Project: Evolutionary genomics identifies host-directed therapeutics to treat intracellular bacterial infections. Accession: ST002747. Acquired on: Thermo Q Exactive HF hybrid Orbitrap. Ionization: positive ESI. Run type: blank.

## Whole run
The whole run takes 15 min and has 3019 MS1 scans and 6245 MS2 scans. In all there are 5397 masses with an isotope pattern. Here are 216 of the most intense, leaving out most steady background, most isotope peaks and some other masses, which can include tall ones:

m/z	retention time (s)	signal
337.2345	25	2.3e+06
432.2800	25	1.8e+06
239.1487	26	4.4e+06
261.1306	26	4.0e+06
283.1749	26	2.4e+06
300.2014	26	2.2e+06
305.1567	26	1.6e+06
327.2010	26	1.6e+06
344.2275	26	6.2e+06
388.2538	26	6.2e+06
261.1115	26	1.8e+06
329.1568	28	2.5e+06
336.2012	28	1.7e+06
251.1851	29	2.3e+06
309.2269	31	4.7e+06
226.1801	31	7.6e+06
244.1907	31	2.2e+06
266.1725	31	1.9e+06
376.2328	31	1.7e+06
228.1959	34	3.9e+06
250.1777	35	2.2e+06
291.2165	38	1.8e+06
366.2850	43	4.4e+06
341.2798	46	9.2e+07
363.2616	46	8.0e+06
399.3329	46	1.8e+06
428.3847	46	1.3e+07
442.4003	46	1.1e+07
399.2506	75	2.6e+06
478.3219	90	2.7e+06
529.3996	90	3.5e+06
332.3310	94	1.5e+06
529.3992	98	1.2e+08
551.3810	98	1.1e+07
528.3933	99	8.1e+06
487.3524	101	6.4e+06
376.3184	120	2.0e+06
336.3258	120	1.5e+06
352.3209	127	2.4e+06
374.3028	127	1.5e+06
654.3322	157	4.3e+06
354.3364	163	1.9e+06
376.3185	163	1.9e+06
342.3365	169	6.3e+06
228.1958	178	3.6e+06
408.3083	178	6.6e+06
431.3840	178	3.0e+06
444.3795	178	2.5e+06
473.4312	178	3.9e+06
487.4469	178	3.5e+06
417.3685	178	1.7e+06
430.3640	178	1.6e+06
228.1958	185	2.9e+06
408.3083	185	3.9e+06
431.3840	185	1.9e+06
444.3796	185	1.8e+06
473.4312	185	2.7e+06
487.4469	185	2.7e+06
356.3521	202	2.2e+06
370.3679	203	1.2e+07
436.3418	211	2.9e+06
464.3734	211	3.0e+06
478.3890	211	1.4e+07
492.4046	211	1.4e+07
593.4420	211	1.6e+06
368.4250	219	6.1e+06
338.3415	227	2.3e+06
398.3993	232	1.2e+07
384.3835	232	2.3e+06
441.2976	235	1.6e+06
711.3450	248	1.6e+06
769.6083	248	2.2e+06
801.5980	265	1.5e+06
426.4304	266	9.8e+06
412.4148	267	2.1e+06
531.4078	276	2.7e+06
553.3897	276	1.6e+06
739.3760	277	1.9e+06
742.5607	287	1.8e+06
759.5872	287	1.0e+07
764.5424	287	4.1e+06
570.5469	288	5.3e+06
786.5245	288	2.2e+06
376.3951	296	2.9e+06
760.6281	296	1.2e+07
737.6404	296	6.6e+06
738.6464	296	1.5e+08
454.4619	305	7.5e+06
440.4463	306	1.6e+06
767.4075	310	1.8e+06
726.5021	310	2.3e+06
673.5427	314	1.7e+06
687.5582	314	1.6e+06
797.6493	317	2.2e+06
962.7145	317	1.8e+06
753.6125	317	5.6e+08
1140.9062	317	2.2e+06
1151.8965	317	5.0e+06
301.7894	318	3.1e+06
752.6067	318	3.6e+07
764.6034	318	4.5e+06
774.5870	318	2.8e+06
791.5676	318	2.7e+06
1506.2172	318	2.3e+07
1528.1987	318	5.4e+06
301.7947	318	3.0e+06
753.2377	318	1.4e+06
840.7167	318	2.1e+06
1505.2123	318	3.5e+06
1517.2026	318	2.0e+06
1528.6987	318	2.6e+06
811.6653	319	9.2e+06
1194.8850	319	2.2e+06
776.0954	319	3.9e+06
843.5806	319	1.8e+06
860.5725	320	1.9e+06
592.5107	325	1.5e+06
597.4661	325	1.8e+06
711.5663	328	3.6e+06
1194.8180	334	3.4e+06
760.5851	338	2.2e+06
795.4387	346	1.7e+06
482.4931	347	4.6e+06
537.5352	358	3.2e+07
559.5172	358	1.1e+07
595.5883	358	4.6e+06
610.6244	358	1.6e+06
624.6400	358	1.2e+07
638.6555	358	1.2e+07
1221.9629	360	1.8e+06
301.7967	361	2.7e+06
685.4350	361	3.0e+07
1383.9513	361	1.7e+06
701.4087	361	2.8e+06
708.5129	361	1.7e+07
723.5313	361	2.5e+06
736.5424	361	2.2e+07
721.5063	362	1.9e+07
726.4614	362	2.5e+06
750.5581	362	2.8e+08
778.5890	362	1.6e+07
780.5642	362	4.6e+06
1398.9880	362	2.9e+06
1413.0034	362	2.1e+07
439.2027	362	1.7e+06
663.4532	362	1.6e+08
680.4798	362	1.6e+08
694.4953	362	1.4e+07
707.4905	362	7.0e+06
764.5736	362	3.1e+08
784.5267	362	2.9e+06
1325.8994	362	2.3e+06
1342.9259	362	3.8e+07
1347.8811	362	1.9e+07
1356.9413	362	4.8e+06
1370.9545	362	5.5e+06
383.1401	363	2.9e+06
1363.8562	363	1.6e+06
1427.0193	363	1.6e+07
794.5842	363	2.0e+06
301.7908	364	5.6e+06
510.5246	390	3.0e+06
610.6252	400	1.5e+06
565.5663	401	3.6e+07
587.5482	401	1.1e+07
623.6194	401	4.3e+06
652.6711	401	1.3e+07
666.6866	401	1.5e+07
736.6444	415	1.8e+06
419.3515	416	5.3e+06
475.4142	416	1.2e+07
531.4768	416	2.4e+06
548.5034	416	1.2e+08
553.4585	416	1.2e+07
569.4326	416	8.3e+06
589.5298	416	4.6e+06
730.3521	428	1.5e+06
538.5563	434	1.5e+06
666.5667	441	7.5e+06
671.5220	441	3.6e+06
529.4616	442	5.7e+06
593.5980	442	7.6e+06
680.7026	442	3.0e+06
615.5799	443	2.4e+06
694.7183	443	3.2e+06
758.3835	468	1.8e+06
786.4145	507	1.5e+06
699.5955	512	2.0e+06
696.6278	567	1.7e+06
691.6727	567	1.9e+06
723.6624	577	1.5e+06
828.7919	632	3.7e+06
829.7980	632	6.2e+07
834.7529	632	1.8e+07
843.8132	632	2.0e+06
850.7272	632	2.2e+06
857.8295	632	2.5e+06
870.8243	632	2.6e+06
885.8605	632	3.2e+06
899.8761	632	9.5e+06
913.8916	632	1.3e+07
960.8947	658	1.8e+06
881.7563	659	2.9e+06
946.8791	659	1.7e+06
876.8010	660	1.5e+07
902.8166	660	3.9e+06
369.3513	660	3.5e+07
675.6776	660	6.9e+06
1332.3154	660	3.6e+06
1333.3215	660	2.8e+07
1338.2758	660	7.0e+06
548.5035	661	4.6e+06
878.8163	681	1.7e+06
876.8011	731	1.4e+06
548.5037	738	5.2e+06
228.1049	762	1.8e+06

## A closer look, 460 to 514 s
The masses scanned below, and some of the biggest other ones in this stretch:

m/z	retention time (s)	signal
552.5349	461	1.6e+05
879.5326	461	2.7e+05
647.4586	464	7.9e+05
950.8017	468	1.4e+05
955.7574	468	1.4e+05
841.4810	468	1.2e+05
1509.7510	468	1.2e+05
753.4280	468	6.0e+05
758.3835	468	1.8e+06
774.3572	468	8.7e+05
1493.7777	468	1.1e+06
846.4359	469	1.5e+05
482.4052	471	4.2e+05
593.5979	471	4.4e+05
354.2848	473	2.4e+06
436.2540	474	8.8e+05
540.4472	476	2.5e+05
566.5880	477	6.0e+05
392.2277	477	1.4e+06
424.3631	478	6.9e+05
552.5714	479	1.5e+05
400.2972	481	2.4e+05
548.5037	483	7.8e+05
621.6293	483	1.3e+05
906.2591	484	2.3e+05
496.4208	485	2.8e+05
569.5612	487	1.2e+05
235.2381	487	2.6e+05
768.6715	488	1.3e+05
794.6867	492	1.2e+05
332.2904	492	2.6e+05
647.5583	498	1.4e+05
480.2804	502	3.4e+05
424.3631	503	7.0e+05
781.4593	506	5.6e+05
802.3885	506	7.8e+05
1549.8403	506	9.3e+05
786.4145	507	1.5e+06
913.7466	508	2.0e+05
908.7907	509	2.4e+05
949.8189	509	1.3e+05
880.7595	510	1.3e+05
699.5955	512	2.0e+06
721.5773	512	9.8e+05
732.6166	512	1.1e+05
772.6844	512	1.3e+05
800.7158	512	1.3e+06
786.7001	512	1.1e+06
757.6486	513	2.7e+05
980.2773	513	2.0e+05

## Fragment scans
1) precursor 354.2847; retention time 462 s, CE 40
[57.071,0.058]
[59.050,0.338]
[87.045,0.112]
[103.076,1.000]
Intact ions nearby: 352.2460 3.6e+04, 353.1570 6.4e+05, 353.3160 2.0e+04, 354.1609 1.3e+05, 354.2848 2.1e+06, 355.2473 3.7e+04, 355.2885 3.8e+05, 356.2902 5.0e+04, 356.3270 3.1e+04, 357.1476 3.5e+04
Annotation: Ion C17H40NO6+, likely [M+NH4]+ of C17H36O6; structure open. Confidence 0.95.
Annotated peaks:
  57.071 C4H9+
  59.050 C3H7O+
  87.045 C4H7O2+
  103.076 C5H11O2+
Candidates for C17H36O6 [M+NH4]+, with the chance of each:
  CCCCOCCOCCOCOCCOCCOCCCC 38%
  not listed 62%

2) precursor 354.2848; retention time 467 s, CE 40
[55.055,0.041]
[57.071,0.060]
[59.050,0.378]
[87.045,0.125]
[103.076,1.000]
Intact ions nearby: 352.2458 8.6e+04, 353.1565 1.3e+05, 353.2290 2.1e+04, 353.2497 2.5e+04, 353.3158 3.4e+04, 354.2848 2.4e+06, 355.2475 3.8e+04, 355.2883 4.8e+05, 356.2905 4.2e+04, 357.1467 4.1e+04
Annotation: Ion C17H40NO6+, likely [M+NH4]+ of C17H36O6; structure open. Confidence 0.95. Class: Organooxygen compounds.
Annotated peaks:
  55.055 C4H7+
  57.071 C4H9+
  59.050 C3H7O+
  87.045 C4H7O2+
  103.076 C5H11O2+
Candidates for C17H36O6 [M+NH4]+, with the chance of each:
  CCCCOCCOCCOCOCCOCCOCCCC 38%
  not listed 62%

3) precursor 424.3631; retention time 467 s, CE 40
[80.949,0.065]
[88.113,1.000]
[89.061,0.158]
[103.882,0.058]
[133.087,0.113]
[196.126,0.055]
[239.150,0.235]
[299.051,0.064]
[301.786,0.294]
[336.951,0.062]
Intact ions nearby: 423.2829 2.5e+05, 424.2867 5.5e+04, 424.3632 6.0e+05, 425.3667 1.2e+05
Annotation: The ion is C22H50NO6+. Confidence 0.94.
Annotated peaks:
  239.150 C10H23O6+ (loss of C12H27N)

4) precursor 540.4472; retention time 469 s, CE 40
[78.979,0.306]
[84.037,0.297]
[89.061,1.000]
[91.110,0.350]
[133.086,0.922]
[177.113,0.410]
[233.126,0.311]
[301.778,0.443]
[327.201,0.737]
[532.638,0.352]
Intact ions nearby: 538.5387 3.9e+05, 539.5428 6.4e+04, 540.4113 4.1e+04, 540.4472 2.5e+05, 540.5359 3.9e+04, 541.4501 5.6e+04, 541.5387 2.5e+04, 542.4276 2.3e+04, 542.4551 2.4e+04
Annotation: Ion formula probably C28H62NO8+. This spectrum alone may not be enough to confirm it.

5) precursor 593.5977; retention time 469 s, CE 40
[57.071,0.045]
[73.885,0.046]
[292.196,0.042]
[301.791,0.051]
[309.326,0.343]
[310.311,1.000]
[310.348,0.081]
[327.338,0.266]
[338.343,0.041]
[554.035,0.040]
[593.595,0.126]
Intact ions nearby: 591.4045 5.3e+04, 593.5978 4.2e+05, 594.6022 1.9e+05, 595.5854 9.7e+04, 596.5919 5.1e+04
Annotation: The ion is C38H77N2O2+.

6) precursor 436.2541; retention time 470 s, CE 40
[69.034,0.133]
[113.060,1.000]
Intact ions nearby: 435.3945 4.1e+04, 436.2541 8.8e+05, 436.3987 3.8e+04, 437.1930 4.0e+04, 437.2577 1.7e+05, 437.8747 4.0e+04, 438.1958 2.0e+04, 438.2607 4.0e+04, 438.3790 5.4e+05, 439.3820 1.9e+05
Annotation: Ion formula probably C20H38NO9+. Confidence 0.81.
Annotated peaks:
  69.034 C4H5O+
  113.060 C6H9O2+

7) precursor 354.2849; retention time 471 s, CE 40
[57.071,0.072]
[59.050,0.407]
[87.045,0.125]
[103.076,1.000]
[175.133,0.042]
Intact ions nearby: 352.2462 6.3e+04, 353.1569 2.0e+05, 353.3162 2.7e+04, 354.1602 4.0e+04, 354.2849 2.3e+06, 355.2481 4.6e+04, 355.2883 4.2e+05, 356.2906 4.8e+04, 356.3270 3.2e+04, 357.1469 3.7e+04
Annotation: Ion C17H40NO6+, likely [M+NH4]+ of C17H36O6; structure open. Confidence 0.95.
Annotated peaks:
  57.071 C4H9+
  59.050 C3H7O+
  87.045 C4H7O2+
  103.076 C5H11O2+
  175.133 C9H19O3+
Candidates for C17H36O6 [M+NH4]+, with the chance of each:
  CCCCOCCOCCOCOCCOCCOCCCC 38%
  not listed 62%

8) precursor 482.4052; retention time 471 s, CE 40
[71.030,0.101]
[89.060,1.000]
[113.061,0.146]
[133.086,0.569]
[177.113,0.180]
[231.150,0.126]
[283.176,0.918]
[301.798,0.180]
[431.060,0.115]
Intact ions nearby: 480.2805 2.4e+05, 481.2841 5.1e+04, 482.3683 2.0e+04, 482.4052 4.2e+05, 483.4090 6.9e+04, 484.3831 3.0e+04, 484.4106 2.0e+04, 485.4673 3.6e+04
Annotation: Ion C25H56NO7+, likely [M+NH4]+ of C25H52O7; structure open. Confidence 0.91. Class: Organooxygen compounds.
Annotated peaks:
  113.061 C6H9O2+
  283.176 C12H27O7+ (loss of C13H29N)
Candidates for C25H52O7 [M+NH4]+, with the chance of each:
  CCCCCCCCCCCCCOCCOCCOCCOCCOCCOCCO 28%
  CCCCCCCCCCCC(C)OCCOCCOCCOCCOCCOCCO (in silico) 6%
  not listed 66%

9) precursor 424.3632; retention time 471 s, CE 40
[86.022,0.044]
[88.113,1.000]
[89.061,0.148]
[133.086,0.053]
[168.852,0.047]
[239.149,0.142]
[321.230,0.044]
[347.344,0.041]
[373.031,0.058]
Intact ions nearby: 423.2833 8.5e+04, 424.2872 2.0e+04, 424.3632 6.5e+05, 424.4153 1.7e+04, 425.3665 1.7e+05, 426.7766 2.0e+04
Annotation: Ion formula probably C22H50NO6+. Confidence 0.86.

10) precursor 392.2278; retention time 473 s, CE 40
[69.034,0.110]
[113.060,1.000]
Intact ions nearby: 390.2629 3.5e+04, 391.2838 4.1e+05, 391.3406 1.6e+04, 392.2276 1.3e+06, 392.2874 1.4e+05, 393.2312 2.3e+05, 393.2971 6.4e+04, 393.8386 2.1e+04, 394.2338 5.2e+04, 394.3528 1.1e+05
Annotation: Ion C18H34NO8+, likely [M+NH4]+ of C18H30O8; structure open. Confidence 0.98.
Annotated peaks:
  69.034 C4H5O+
  113.060 C6H9O2+
Candidates for C18H30O8 [M+NH4]+, with the chance of each:
  C=C(C)C(=O)OCCOCCOCCOCCOCCOC(=O)C(=C)C 53%
  not listed 47%

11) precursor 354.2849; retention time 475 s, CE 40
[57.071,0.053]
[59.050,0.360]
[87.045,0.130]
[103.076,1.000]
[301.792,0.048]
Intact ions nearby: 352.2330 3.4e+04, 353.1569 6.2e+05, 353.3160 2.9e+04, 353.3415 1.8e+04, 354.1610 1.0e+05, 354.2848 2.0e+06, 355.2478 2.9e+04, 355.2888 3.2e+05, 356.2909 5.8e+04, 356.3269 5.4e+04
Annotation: Ion C17H40NO6+, likely [M+NH4]+ of C17H36O6; structure open. Confidence 0.95.
Annotated peaks:
  57.071 C4H9+
  59.050 C3H7O+
  87.045 C4H7O2+
  103.076 C5H11O2+
Candidates for C17H36O6 [M+NH4]+, with the chance of each:
  CCCCOCCOCCOCOCCOCCOCCCC 38%
  not listed 62%

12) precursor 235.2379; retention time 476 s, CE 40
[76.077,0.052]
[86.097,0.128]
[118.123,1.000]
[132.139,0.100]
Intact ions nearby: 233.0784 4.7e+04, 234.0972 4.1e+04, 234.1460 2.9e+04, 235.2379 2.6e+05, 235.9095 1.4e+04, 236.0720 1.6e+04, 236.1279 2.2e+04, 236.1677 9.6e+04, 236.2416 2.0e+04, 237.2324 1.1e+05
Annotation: The ion at 118.123 would be the monomer if this is a proton-bound dimer. Fragments with one fitting formula: 132.139 C7H18NO+, 118.123 C6H16NO+, 76.077 C3H10NO+.

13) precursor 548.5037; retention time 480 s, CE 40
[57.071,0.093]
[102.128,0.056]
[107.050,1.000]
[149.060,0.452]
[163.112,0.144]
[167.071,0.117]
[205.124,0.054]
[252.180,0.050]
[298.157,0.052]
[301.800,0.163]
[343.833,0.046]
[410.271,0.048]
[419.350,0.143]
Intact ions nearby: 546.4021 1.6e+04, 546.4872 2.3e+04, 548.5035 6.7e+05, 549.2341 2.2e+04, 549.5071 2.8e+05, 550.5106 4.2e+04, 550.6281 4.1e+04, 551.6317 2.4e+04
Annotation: [M+NH4]+ of C35H62O3; probably Irganox 1076, CCCCCCCCCCCCCCCCCCOC(=O)CCc1cc(C(C)(C)C)c(O)c(C(C)(C)C)c1 or a near isomer. A better scan would help confirm this. Confidence 0.78.
Annotated peaks:
  57.071 C4H9+
  107.050 C7H7O+
  163.112 C11H15O+
  167.071 C9H11O3+
  205.124 C13H17O2+

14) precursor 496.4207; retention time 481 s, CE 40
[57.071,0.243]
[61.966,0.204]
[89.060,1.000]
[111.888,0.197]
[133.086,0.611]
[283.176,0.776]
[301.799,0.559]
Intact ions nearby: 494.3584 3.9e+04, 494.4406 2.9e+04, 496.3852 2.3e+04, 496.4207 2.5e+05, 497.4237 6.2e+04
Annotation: Ion C26H58NO7+, likely [M+NH4]+ of C26H54O7; structure open. Confidence 0.76.
Annotated peaks:
  57.071 C4H9+
Candidates for C26H54O7 [M+NH4]+, with the chance of each:
  3,6,9,12,15,18-Hexaoxadotriacontan-1-ol, CCCCCCCCCCCCCCOCCOCCOCCOCCOCCOCCO 26%
  CCCCCCCCCCCCC(C)OCCOCCOCCOCCOCCOCCO (in silico) 5%
  not listed 69%

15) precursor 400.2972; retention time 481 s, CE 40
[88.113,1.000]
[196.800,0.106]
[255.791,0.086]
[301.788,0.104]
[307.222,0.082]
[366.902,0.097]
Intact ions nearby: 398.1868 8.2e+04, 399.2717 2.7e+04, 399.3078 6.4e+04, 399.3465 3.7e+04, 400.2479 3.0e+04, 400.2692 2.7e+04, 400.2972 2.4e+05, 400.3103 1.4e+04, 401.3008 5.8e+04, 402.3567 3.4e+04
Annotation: Fragments with one fitting formula: 88.113 C5H14N+. Ranked ion formulas (unconfirmed): C22H43NO3P+, score 0.10.

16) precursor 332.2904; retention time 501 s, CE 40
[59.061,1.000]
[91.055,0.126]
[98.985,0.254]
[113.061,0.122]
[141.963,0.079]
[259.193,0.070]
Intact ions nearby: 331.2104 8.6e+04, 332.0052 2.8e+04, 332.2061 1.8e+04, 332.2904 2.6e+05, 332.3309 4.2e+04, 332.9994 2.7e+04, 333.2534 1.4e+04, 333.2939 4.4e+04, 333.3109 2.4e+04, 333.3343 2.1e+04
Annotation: Ranked ion formulas (unconfirmed): C17H38N3O3+, score 0.53. If right, neutral C17H37N3O3, [M+H]+. If C17H38N3O3+: assigned product ions: 113.061 C6H9O2+, 91.055 C7H7+, 59.061 C2H7N2+.

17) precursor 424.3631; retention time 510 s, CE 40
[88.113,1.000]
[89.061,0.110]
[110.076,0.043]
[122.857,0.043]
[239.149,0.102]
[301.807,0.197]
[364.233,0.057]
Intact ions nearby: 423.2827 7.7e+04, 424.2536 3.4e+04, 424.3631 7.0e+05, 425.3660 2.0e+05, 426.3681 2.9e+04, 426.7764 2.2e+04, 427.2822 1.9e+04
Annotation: Ion formula probably C22H50NO6+. A better scan would help confirm this. Confidence 0.85.

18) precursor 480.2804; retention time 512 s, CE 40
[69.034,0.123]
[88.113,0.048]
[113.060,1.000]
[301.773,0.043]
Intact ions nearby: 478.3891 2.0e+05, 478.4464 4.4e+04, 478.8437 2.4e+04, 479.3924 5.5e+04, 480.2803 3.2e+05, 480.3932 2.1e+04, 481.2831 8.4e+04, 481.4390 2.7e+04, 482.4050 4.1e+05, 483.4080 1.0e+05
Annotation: [M+NH4]+ of C22H38O10; best candidate, uncertain: C=C(C)C(=O)OCCOCCOCCOCCOCCOCCOCCOC(=O)C(=C)C. Confidence 0.55. Class: Carboxylic acids and derivatives.
Annotated peaks:
  69.034 C4H5O+
  113.060 C6H9O2+
Candidates for C22H38O10 [M+NH4]+, with the chance of each:
  C=C(C)C(=O)OCCOCCOCCOCCOCCOCCOCCOC(=O)C(=C)C 55%
  not listed 45%

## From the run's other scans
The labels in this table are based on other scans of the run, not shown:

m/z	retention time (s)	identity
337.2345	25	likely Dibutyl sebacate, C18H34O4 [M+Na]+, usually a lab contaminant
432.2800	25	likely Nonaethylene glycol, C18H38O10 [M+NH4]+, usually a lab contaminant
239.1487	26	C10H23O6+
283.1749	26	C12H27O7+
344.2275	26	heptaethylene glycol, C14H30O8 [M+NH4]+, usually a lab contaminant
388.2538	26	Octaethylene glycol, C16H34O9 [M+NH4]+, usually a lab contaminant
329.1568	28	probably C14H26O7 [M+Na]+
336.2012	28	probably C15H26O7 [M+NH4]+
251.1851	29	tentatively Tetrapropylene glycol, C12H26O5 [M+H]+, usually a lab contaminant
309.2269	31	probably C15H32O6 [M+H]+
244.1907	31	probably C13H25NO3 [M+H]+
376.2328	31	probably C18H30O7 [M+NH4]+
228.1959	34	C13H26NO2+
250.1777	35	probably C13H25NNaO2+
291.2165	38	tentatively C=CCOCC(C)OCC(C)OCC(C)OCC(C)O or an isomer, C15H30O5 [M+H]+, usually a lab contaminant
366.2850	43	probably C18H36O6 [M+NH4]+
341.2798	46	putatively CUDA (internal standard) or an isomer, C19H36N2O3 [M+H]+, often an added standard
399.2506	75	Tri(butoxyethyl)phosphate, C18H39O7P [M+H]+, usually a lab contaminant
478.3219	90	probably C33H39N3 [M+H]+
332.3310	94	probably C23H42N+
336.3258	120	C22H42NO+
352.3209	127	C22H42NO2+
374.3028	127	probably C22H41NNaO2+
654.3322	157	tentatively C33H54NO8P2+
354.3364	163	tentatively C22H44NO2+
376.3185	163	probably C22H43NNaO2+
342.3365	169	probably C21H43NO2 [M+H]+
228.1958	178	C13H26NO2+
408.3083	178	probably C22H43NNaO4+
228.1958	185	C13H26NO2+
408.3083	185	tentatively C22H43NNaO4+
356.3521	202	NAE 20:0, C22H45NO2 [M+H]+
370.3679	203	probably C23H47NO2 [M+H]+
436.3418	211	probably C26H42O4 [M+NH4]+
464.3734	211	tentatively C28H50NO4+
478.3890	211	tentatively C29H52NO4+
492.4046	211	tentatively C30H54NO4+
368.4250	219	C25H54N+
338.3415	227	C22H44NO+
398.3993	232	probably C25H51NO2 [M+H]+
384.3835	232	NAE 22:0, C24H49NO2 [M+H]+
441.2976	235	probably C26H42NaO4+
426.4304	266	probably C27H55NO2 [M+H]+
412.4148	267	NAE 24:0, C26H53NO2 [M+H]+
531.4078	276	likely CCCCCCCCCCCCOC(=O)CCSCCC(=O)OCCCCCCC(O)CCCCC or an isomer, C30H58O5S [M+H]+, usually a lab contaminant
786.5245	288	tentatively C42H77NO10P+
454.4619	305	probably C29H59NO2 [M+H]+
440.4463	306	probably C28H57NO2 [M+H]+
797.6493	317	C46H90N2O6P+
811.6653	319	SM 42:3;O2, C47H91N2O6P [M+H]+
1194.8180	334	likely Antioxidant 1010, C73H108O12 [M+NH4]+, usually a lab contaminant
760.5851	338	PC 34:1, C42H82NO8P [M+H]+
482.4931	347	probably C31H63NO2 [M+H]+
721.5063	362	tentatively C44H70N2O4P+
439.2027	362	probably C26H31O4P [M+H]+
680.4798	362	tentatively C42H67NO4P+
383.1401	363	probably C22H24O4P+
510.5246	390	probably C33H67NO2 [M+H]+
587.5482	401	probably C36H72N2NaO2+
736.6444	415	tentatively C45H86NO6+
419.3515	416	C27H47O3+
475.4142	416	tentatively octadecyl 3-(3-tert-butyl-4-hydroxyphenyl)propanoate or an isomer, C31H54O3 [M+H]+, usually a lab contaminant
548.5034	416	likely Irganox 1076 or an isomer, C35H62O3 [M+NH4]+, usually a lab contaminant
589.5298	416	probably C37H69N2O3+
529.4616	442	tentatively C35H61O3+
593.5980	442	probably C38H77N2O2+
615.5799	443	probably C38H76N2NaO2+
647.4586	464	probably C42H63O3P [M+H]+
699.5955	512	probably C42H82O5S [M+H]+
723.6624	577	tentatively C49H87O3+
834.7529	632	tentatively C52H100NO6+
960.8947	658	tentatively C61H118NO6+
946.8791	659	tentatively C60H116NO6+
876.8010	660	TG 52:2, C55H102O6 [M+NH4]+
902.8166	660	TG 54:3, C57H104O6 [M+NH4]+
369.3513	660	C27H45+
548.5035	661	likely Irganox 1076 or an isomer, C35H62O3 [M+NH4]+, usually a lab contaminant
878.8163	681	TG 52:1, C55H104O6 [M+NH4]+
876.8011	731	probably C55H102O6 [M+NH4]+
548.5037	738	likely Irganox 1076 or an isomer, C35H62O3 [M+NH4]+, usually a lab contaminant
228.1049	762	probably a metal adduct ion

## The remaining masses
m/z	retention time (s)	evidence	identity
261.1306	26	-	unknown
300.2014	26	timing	probably [M+NH4]+ of the molecule that gives 283.1749 (C12H26O7)
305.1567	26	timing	probably [M+Na]+ of the molecule that gives 283.1749 (C12H26O7)
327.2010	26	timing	probably [M+H]+ of the molecule that gives 344.2275 (heptaethylene glycol), usually a lab contaminant
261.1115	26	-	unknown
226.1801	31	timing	probably [M+H-H2O]+ of the molecule that gives 244.1907 (C13H25NO3)
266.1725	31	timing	probably [M+Na]+ of the molecule that gives 244.1907 (C13H25NO3)
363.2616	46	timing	probably [M+Na]+ of the molecule that gives 341.2798 (putatively CUDA (internal standard) or an isomer), often an added standard
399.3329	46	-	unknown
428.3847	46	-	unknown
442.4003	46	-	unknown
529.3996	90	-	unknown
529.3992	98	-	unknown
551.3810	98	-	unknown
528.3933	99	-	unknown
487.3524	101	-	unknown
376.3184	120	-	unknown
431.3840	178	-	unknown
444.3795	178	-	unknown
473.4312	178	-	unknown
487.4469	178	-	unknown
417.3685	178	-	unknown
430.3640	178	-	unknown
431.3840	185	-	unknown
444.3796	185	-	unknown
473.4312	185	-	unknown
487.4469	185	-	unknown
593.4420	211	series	likely a PEG-type polymer or detergent, in a series with steps of C2H4O
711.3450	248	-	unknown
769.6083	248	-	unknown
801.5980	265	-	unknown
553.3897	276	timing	probably [M+Na]+ of the molecule that gives 531.4078 (likely CCCCCCCCCCCCOC(=O)CCSCCC(=O)OCCCCCCC(O)CCCCC or an isomer), usually a lab contaminant
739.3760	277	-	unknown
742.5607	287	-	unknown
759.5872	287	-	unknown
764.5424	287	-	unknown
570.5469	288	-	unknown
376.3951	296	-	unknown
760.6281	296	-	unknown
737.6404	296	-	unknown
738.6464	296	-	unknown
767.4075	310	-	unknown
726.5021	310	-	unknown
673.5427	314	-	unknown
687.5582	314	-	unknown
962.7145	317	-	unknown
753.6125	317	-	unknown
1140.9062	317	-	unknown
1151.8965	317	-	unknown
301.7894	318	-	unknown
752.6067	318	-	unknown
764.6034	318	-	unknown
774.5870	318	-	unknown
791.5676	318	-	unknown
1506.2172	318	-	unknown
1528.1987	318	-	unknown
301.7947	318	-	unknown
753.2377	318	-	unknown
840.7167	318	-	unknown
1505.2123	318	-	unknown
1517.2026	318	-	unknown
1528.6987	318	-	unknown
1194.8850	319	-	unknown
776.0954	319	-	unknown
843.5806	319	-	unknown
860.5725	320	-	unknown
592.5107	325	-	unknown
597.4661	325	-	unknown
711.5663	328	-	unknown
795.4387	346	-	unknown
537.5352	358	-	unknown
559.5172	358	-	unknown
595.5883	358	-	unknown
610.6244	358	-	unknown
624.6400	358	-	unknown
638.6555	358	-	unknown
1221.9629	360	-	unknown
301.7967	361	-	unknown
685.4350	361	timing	probably [M+Na]+ of the molecule that gives 680.4798 (tentatively C42H63O4P)
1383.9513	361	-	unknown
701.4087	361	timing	probably [M+K]+ of the molecule that gives 680.4798 (tentatively C42H63O4P)
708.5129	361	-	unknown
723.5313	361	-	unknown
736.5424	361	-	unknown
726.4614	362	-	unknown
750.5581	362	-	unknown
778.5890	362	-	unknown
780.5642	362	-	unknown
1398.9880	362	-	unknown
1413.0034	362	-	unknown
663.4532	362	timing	probably [M+H]+ of the molecule that gives 680.4798 (tentatively C42H63O4P)
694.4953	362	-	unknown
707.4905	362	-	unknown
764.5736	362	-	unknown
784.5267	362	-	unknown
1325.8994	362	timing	probably [2M+H]+ of the molecule that gives 680.4798 (tentatively C42H63O4P)
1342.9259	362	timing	probably [2M+NH4]+ of the molecule that gives 680.4798 (tentatively C42H63O4P)
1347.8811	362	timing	probably [2M+Na]+ of the molecule that gives 680.4798 (tentatively C42H63O4P)
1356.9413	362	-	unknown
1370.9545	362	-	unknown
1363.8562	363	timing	probably [2M+K]+ of the molecule that gives 680.4798 (tentatively C42H63O4P)
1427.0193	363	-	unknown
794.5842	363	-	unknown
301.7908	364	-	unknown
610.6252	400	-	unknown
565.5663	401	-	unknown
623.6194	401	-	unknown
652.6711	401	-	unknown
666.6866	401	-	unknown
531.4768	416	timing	probably [M+H]+ of the molecule that gives 548.5034 (likely Irganox 1076 or an isomer), usually a lab contaminant
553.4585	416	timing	probably [M+Na]+ of the molecule that gives 548.5034 (likely Irganox 1076 or an isomer), usually a lab contaminant
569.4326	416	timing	probably [M+K]+ of the molecule that gives 548.5034 (likely Irganox 1076 or an isomer), usually a lab contaminant
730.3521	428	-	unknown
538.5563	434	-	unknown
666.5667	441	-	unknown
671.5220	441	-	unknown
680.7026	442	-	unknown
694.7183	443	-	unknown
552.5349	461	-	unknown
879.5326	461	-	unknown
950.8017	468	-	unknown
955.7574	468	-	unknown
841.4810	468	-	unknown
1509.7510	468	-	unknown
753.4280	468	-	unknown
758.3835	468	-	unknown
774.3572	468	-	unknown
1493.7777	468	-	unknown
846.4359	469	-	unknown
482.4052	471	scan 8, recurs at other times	probably C25H52O7 [M+NH4]+ (perhaps background, or a peak's tail)
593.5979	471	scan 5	probably C38H77N2O2+
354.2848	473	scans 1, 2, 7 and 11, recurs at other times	probably C17H36O6 [M+NH4]+ (perhaps background, or a peak's tail)
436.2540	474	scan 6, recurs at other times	tentatively C20H38NO9+ (perhaps background, or a peak's tail)
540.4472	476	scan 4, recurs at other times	tentatively C28H62NO8+ (perhaps background, or a peak's tail)
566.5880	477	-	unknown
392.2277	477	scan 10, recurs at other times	probably C18H30O8 [M+NH4]+ (perhaps background, or a peak's tail)
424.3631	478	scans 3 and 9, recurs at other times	C22H50NO6+ (perhaps background, or a peak's tail)
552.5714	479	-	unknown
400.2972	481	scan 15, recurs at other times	unknown (perhaps background, or a peak's tail)
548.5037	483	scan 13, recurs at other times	likely Irganox 1076 or an isomer, C35H62O3 [M+NH4]+, usually a lab contaminant (perhaps background, or a peak's tail)
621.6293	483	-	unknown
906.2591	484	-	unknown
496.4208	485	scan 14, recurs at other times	probably C26H54O7 [M+NH4]+ (perhaps background, or a peak's tail)
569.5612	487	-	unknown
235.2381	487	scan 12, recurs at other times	unknown (perhaps background, or a peak's tail)
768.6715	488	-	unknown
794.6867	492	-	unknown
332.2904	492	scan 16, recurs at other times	unknown (perhaps background, or a peak's tail)
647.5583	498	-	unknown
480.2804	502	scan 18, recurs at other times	tentatively C=C(C)C(=O)OCCOCCOCCOCCOCCOCCOCCOC(=O)C(=C)C, C22H38O10 [M+NH4]+, usually a lab contaminant (perhaps background, or a peak's tail)
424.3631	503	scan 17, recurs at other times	tentatively C22H50NO6+ (perhaps background, or a peak's tail)
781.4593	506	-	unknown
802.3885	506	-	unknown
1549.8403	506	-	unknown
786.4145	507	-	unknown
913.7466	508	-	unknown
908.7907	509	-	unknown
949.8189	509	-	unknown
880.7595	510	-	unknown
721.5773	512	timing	probably [M+Na]+ of the molecule that gives 699.5955 (C42H82O5S)
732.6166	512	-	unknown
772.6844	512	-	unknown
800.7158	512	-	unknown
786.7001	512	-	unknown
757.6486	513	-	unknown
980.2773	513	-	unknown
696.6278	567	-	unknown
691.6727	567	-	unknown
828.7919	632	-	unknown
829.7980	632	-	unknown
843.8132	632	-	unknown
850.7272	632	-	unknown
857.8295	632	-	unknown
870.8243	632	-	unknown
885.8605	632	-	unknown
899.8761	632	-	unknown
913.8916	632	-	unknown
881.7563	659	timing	probably [M+Na]+ of the molecule that gives 876.8010 (TG 52:2)
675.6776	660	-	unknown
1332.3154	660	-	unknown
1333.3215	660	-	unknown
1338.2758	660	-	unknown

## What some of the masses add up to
- At 26 s, 2 masses probably come from one molecule, heptaethylene glycol (C14H30O8), usually a lab contaminant: 344.2275 [M+NH4]+ and 327.2010 [M+H]+.
- At 26 s, 3 masses probably come from one molecule, C12H26O7: 283.1749 [M+H]+, 305.1567 [M+Na]+ and 300.2014 [M+NH4]+.
- At 31 s, 3 masses probably come from one molecule, C13H25NO3: 244.1907 [M+H]+, 266.1725 [M+Na]+ and 226.1801 [M+H-H2O]+.
- At 46 s, 2 masses probably come from one molecule, putatively CUDA (internal standard) or an isomer (C19H36N2O3), often an added standard: 341.2798 [M+H]+ and 363.2616 [M+Na]+.
- At 276 s, 2 masses probably come from one molecule, likely CCCCCCCCCCCCOC(=O)CCSCCC(=O)OCCCCCCC(O)CCCCC or an isomer (C30H58O5S), usually a lab contaminant: 531.4078 [M+H]+ and 553.3897 [M+Na]+.
- At 362 s, 8 masses probably come from one molecule, C42H63O4P: 680.4798 [M+NH4]+, 663.4532 [M+H]+, 685.4350 [M+Na]+, 701.4087 [M+K]+, 1325.8994 [2M+H]+, 1347.8811 [2M+Na]+, 1342.9259 [2M+NH4]+ and 1363.8562 [2M+K]+.
- At 416 s, 4 masses probably come from one molecule, likely Irganox 1076 or an isomer (C35H62O3), usually a lab contaminant: 548.5034 [M+NH4]+, 531.4768 [M+H]+, 553.4585 [M+Na]+ and 569.4326 [M+K]+.
- At 512 s, 2 masses probably come from one molecule, C42H82O5S: 699.5955 [M+H]+ and 721.5773 [M+Na]+.
- At 660 s, 2 masses probably come from one molecule, TG 52:2 (C55H102O6): 876.8010 [M+NH4]+ and 881.7563 [M+Na]+.